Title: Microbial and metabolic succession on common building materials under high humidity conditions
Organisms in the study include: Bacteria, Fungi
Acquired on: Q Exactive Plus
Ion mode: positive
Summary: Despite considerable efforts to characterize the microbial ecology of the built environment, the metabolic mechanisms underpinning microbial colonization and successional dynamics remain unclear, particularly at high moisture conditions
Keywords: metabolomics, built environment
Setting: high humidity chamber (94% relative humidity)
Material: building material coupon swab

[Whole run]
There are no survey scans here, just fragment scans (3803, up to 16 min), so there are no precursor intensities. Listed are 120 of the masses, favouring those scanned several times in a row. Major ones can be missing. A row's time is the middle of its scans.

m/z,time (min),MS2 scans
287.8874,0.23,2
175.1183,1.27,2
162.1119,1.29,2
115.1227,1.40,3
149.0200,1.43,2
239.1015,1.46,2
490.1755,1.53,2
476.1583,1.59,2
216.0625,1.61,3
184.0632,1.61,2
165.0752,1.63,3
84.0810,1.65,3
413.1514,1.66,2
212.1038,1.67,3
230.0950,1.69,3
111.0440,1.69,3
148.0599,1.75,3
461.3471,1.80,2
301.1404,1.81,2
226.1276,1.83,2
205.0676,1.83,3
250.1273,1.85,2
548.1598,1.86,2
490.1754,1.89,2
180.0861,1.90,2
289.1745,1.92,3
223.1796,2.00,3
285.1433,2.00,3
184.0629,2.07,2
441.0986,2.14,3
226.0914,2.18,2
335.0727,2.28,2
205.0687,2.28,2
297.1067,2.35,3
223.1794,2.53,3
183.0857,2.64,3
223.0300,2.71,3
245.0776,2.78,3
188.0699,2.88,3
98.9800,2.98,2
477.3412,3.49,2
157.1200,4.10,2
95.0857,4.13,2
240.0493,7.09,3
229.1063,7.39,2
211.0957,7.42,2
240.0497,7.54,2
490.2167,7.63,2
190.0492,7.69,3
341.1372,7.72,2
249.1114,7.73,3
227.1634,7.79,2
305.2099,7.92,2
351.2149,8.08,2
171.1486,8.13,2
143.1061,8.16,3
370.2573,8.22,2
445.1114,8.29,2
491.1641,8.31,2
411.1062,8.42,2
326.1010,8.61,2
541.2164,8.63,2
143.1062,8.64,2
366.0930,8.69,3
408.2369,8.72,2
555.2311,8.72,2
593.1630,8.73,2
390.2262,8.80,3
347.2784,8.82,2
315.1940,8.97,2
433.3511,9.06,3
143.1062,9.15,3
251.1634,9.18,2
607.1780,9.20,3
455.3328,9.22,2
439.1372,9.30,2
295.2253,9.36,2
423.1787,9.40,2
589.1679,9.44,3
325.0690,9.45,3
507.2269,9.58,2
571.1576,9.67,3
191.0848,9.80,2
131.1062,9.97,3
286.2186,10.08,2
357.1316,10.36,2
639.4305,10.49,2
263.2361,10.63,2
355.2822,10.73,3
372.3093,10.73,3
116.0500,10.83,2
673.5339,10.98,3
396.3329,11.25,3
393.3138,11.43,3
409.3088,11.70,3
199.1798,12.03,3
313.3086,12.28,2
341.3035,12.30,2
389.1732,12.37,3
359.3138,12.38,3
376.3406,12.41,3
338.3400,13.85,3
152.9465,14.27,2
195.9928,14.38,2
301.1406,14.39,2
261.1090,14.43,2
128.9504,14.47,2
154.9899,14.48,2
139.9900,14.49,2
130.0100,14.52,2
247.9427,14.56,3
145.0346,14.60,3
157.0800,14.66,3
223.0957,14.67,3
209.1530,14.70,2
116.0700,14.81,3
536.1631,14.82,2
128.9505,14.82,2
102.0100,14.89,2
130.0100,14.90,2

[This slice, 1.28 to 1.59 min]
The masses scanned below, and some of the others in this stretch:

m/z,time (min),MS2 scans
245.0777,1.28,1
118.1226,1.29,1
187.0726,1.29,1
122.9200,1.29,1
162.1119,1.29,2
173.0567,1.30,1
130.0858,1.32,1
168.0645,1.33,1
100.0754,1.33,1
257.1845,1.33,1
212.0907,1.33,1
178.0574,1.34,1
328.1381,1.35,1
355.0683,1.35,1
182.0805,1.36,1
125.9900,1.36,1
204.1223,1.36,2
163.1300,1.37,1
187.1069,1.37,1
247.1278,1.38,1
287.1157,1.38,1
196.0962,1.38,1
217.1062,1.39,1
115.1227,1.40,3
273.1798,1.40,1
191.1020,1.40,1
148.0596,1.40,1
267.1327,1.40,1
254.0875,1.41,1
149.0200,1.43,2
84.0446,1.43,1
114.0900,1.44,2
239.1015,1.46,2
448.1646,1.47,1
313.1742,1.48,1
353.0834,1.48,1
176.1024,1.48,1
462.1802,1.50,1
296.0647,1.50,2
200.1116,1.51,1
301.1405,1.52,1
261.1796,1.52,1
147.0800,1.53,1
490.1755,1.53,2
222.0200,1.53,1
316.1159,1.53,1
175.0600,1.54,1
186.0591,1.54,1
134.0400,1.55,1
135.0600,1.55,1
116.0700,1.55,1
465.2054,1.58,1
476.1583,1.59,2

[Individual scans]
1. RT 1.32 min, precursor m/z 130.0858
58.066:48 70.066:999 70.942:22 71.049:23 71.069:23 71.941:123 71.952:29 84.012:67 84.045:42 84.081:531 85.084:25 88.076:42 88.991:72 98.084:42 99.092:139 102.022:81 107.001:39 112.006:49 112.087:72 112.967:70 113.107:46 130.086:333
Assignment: Ion C6H12NO2+, likely [M+H]+ of C6H11NO2; structure open. Estimated probability 0.71.
Annotated peaks:
- 58.066 C3H8N+
- 70.066 C4H8N+
- 84.045 C4H6NO+
- 84.081 C5H10N+
- 88.076 C4H10NO+
- 130.086 C6H12NO2+ (precursor)

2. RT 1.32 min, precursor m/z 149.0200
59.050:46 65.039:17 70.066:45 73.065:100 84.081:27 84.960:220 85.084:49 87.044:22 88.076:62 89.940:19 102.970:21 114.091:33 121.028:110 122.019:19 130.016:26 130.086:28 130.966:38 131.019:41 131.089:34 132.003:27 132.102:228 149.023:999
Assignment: By mass alone: 65.039 C5H5+. No confident formula. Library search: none.

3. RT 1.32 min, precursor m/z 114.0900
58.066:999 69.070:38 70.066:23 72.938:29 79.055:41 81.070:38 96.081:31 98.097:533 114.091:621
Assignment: Ion C6H12NO+, likely [M+H]+ of C6H11NO; structure open. Estimated probability 0.88.
Annotated peaks:
- 58.066 C3H8N+
- 79.055 C6H7+
- 114.091 C6H12NO+ (precursor)

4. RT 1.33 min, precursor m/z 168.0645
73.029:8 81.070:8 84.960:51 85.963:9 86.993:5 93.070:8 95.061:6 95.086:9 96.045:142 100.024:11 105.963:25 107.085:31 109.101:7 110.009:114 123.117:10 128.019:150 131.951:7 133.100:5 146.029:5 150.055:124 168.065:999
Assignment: Tentative composition C8H10NO3+.

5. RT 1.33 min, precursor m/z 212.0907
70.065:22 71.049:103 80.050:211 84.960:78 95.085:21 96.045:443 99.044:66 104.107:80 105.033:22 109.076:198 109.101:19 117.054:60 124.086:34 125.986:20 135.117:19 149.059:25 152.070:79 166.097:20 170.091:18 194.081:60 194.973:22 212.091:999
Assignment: The ion is C10H14NO4+. Estimated probability 0.99.
Annotated peaks:
- 70.065 C4H8N+
- 71.049 C4H7O+
- 80.050 C5H6N+
- 95.085 C7H11+
- 96.045 C5H6NO+
- 99.044 C5H7O2+
- 105.033 C7H5O+
- 109.101 C8H13+
- 117.054 C5H9O3+
- 149.059 C9H9O2+
- 152.070 C8H10NO2+
- 194.081 C10H12NO3+
- 212.091 C10H14NO4+ (precursor)

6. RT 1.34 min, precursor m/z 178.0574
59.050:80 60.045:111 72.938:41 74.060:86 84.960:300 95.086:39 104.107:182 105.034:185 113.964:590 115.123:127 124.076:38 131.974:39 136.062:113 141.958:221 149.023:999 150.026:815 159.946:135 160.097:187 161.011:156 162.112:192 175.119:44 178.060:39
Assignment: Tentative composition C10H9O3+. The selected precursor is its M+1 isotope peak.

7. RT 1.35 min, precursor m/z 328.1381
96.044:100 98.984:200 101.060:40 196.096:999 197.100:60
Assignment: Tentative composition C15H22NO7+. Estimated probability 0.53.
Annotated peaks:
- 96.044 C5H6NO+
- 101.060 C5H9O2+
- 196.096 C10H14NO3+

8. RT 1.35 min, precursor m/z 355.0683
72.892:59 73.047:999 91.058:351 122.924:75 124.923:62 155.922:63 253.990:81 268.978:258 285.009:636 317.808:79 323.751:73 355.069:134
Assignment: Likely siloxane background ion. Estimated probability 0.95.

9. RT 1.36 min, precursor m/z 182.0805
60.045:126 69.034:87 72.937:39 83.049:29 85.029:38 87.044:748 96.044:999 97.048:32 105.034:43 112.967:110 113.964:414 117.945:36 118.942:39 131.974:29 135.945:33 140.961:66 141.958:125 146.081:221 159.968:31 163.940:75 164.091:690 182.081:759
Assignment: The ion is C9H12NO3+. Estimated probability 0.98.
Annotated peaks:
- 60.045 C2H6NO+
- 69.034 C4H5O+
- 87.044 C4H7O2+
- 96.044 C5H6NO+
- 105.034 C7H5O+
- 182.081 C9H12NO3+ (precursor)

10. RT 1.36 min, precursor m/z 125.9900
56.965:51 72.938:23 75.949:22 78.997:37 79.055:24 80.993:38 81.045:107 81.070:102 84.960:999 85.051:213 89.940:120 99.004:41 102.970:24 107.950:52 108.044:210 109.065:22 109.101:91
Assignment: Likely inorganic or metal-containing ion. Estimated probability 0.80.

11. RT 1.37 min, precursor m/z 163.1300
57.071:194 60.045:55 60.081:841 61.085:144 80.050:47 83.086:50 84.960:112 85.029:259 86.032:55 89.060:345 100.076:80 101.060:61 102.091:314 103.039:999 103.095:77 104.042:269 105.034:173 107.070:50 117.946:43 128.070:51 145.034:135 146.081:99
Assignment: By mass alone: 102.091 C5H12NO+, 89.060 C4H9O2+. Possible markers: 89.060 (polyethylene glycol unit). No confident formula. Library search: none.

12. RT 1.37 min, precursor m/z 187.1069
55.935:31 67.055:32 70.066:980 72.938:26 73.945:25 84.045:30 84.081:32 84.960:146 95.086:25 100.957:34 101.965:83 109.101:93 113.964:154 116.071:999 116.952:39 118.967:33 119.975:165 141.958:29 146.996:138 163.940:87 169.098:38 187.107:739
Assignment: Ion C8H15N2O3+, likely [M+H]+ of C8H14N2O3; structure open. Estimated probability 0.99. Likely class: Carboxylic acids and derivatives.
Possible structures for C8H14N2O3 [M+H]+ (probability):
- Alanyl-proline, CC(N)C(=O)N1CCCC1C(=O)O: 47%
- none of these: 53%
Annotated peaks:
- 70.066 C4H8N+
- 116.071 C5H10NO2+
- 187.107 C8H15N2O3+ (precursor)

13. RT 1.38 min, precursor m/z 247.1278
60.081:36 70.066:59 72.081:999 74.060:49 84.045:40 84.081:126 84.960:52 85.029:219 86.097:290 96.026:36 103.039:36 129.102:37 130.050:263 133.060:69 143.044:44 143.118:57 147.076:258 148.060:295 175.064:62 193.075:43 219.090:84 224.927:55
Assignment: Ion C10H19N2O5+, likely [M+H]+ of C10H18N2O5; structure open. Estimated probability 0.94. Likely class: Carboxylic acids and derivatives.
Annotated peaks:
- 70.066 C4H8N+
- 72.081 C4H10N+
- 74.060 C3H8NO+
- 84.045 C4H6NO+
- 84.081 C5H10N+
- 85.029 C4H5O2+
- 86.097 C5H12N+
- 130.050 C5H8NO3+
- 133.060 C4H9N2O3+
- 143.118 C7H15N2O+
- 147.076 C5H11N2O3+
- 148.060 C5H10NO4+

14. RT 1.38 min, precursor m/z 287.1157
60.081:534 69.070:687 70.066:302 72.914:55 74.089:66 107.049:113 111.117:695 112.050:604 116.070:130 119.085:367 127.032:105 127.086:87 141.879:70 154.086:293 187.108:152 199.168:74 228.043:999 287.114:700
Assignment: Precursor loses C3H9N to 228.043. Candidate ion formulas, none certain: C11H19N4O3S+, score 0.60. If right, neutral C11H18N4O3S, [M+H]+. Under C11H19N4O3S+: fragment formulas: 228.043 C8H10N3O3S+, 187.108 C8H15N2O3+, 154.086 C8H12NO2+, 127.086 C6H11N2O+, 127.032 C5H7N2S+, 119.085 C9H11+, 116.070 C5H10NO2+, 112.050 C4H6N3O+, 111.117 C8H15+, 107.049 C7H7O+, 70.066 C4H8N+, 69.070 C5H9+, 60.081 C3H10N+. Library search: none.

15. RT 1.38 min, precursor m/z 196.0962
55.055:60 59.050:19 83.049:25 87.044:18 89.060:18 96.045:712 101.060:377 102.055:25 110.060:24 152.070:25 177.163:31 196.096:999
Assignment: The ion is C10H14NO3+. Estimated probability 0.99.
Possible structures for C10H13NO3 [M+H]+ (probability):
- 5-(4-oxo-1-pyridinyl)pentanoic acid, O=C(O)CCCCn1ccc(=O)cc1: 14%
- O=C([O-])CCCC[n+]1cccc(O)c1 (in silico): 3%
- none of these: 83%
Annotated peaks:
- 55.055 C4H7+
- 96.045 C5H6NO+
- 101.060 C5H9O2+
- 196.096 C10H14NO3+ (precursor)

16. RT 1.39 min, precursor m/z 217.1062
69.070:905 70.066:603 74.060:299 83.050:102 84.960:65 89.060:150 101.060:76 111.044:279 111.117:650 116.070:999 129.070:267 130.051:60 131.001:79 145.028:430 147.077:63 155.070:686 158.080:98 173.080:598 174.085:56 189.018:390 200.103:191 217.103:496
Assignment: By mass alone: 129.070 C10H9+, 111.117 C8H15+, 111.044 C6H7O2+, 101.060 C5H9O2+, 89.060 C4H9O2+, 83.050 C5H7O+, 74.060 C3H8NO+, 70.066 C4H8N+, 69.070 C5H9+. Possible markers: 70.066 (proline immonium). No confident formula. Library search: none.

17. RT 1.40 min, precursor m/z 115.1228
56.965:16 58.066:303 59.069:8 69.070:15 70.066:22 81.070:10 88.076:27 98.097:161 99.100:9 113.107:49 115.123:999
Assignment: The ion is C6H15N2+. Estimated probability 1.00.
Annotated peaks:
- 58.066 C3H8N+
- 69.070 C5H9+
- 70.066 C4H8N+
- 98.097 C6H12N+
- 115.123 C6H15N2+ (precursor)

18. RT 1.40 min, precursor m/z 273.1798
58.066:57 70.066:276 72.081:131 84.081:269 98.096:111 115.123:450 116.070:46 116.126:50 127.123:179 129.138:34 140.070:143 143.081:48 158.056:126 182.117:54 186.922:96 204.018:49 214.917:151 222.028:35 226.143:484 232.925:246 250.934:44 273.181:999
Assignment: Tentative composition C13H25N2O4+. Estimated probability 0.51.
Annotated peaks:
- 58.066 C3H8N+
- 70.066 C4H8N+
- 72.081 C4H10N+
- 84.081 C5H10N+
- 98.096 C6H12N+
- 115.123 C6H15N2+
- 116.070 C5H10NO2+
- 127.123 C7H15N2+
- 129.138 C7H17N2+
- 140.070 C7H10NO2+
- 143.081 C6H11N2O2+
- 182.117 C10H16NO2+
- 226.143 C12H20NO3+
- 273.181 C13H25N2O4+ (precursor)

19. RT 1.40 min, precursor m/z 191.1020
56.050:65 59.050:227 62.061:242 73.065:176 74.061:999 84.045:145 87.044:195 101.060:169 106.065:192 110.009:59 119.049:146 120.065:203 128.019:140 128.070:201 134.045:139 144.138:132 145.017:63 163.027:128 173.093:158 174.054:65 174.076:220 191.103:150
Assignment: Ion C7H15N2O4+, likely [M+H]+ of C7H14N2O4; structure open. Estimated probability 0.88.
Annotated peaks:
- 56.050 C3H6N+
- 59.050 C3H7O+
- 62.061 C2H8NO+
- 73.065 C4H9O+
- 74.061 C3H8NO+
- 84.045 C4H6NO+
- 87.044 C4H7O2+
- 101.060 C5H9O2+
- 120.065 C4H10NO3+
- 128.070 C6H10NO2+
- 134.045 C4H8NO4+
- 174.076 C7H12NO4+
- 191.103 C7H15N2O4+ (precursor)

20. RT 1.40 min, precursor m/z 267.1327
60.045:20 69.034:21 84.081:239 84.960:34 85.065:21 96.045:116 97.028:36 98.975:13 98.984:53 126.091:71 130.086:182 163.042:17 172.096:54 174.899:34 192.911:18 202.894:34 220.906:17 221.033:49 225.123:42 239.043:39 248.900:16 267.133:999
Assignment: The ion is C13H19N2O4+. Estimated probability 0.96. Likely class: Carboxylic acids and derivatives.
Possible structures for C13H18N2O4 [M+H]+ (probability):
- CC(=O)NC(CCCCn1ccc(=O)cc1)C(=O)O (in silico): 12%
- CC(=O)NC(CCCC[n+]1cccc(O)c1)C(=O)[O-] (in silico): 3%
- none of these: 85%
Annotated peaks:
- 60.045 C2H6NO+
- 69.034 C4H5O+
- 84.081 C5H10N+
- 85.065 C5H9O+
- 96.045 C5H6NO+
- 97.028 C5H5O2+
- 126.091 C7H12NO+
- 130.086 C6H12NO2+
- 172.096 C8H14NO3+
- 225.123 C11H17N2O3+
- 267.133 C13H19N2O4+ (precursor)

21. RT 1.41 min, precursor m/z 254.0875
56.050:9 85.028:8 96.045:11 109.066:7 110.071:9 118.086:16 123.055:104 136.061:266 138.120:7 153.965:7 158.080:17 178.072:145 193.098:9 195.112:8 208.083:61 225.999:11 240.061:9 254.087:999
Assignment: The ion is C9H12N5O4+. Estimated probability 1.00. Likely class: Imidazopyrimidines.
Annotated peaks:
- 123.055 C6H7N2O+
- 136.061 C5H6N5+
- 178.072 C7H8N5O+
- 208.083 C8H10N5O2+
- 254.087 C9H12N5O4+ (precursor)

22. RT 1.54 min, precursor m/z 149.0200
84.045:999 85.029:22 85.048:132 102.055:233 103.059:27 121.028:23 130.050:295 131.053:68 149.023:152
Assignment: The ion is C6H6NaO3+. This ion alone may not settle the call. Some main peaks are unassigned, so the spectrum may be mixed.

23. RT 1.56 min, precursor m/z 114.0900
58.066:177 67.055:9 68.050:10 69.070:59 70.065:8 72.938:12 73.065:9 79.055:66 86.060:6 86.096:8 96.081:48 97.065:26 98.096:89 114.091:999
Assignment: Ion C6H12NO+, likely [M+H]+ of C6H11NO; structure open. Estimated probability 0.88.
Annotated peaks:
- 58.066 C3H8N+
- 67.055 C5H7+
- 68.050 C4H6N+
- 69.070 C5H9+
- 70.065 C4H8N+
- 73.065 C4H9O+
- 79.055 C6H7+
- 86.096 C5H12N+
- 96.081 C6H10N+
- 97.065 C6H9O+
- 114.091 C6H12NO+ (precursor)

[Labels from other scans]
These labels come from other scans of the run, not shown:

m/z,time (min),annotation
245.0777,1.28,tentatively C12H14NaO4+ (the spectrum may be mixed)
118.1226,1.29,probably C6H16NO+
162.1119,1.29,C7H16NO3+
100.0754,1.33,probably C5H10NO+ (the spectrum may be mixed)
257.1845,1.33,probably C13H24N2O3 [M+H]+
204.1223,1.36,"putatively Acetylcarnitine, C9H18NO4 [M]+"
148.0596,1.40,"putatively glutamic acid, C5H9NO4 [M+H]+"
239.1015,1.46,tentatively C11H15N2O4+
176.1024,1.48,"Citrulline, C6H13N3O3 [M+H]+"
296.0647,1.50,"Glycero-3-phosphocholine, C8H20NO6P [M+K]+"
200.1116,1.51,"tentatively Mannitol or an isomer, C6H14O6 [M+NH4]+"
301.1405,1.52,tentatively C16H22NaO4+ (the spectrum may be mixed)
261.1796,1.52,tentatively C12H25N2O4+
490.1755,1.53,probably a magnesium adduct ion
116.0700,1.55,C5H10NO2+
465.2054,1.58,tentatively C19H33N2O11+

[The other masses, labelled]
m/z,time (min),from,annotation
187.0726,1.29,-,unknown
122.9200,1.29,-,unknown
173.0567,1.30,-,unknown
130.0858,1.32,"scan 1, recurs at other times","probably C6H11NO2 [M+H]+ (perhaps background, or a peak's tail)"
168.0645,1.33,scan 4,tentatively C8H10NO3+
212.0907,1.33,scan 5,C10H14NO4+
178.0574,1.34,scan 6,perhaps an isotope peak of C10H9O3+
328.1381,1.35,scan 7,tentatively C15H22NO7+
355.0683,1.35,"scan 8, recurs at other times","probably a siloxane background ion (perhaps background, or a peak's tail)"
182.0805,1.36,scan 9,C9H12NO3+
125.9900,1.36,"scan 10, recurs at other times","probably an inorganic or metal-containing ion (perhaps background, or a peak's tail)"
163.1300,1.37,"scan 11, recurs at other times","unknown (perhaps background, or a peak's tail)"
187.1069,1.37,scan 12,probably C8H14N2O3 [M+H]+
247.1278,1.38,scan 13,probably C10H18N2O5 [M+H]+
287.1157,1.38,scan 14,unknown
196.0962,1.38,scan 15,C10H14NO3+
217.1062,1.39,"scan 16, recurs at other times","unknown (perhaps background, or a peak's tail)"
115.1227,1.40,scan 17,C6H15N2+
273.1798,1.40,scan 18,tentatively C13H25N2O4+
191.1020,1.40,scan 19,probably C7H14N2O4 [M+H]+
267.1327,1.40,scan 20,C13H19N2O4+
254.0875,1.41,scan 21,C9H12N5O4+
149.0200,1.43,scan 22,probably C6H6NaO3+ (the spectrum may be mixed)
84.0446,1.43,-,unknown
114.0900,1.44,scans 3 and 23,probably C6H11NO [M+H]+
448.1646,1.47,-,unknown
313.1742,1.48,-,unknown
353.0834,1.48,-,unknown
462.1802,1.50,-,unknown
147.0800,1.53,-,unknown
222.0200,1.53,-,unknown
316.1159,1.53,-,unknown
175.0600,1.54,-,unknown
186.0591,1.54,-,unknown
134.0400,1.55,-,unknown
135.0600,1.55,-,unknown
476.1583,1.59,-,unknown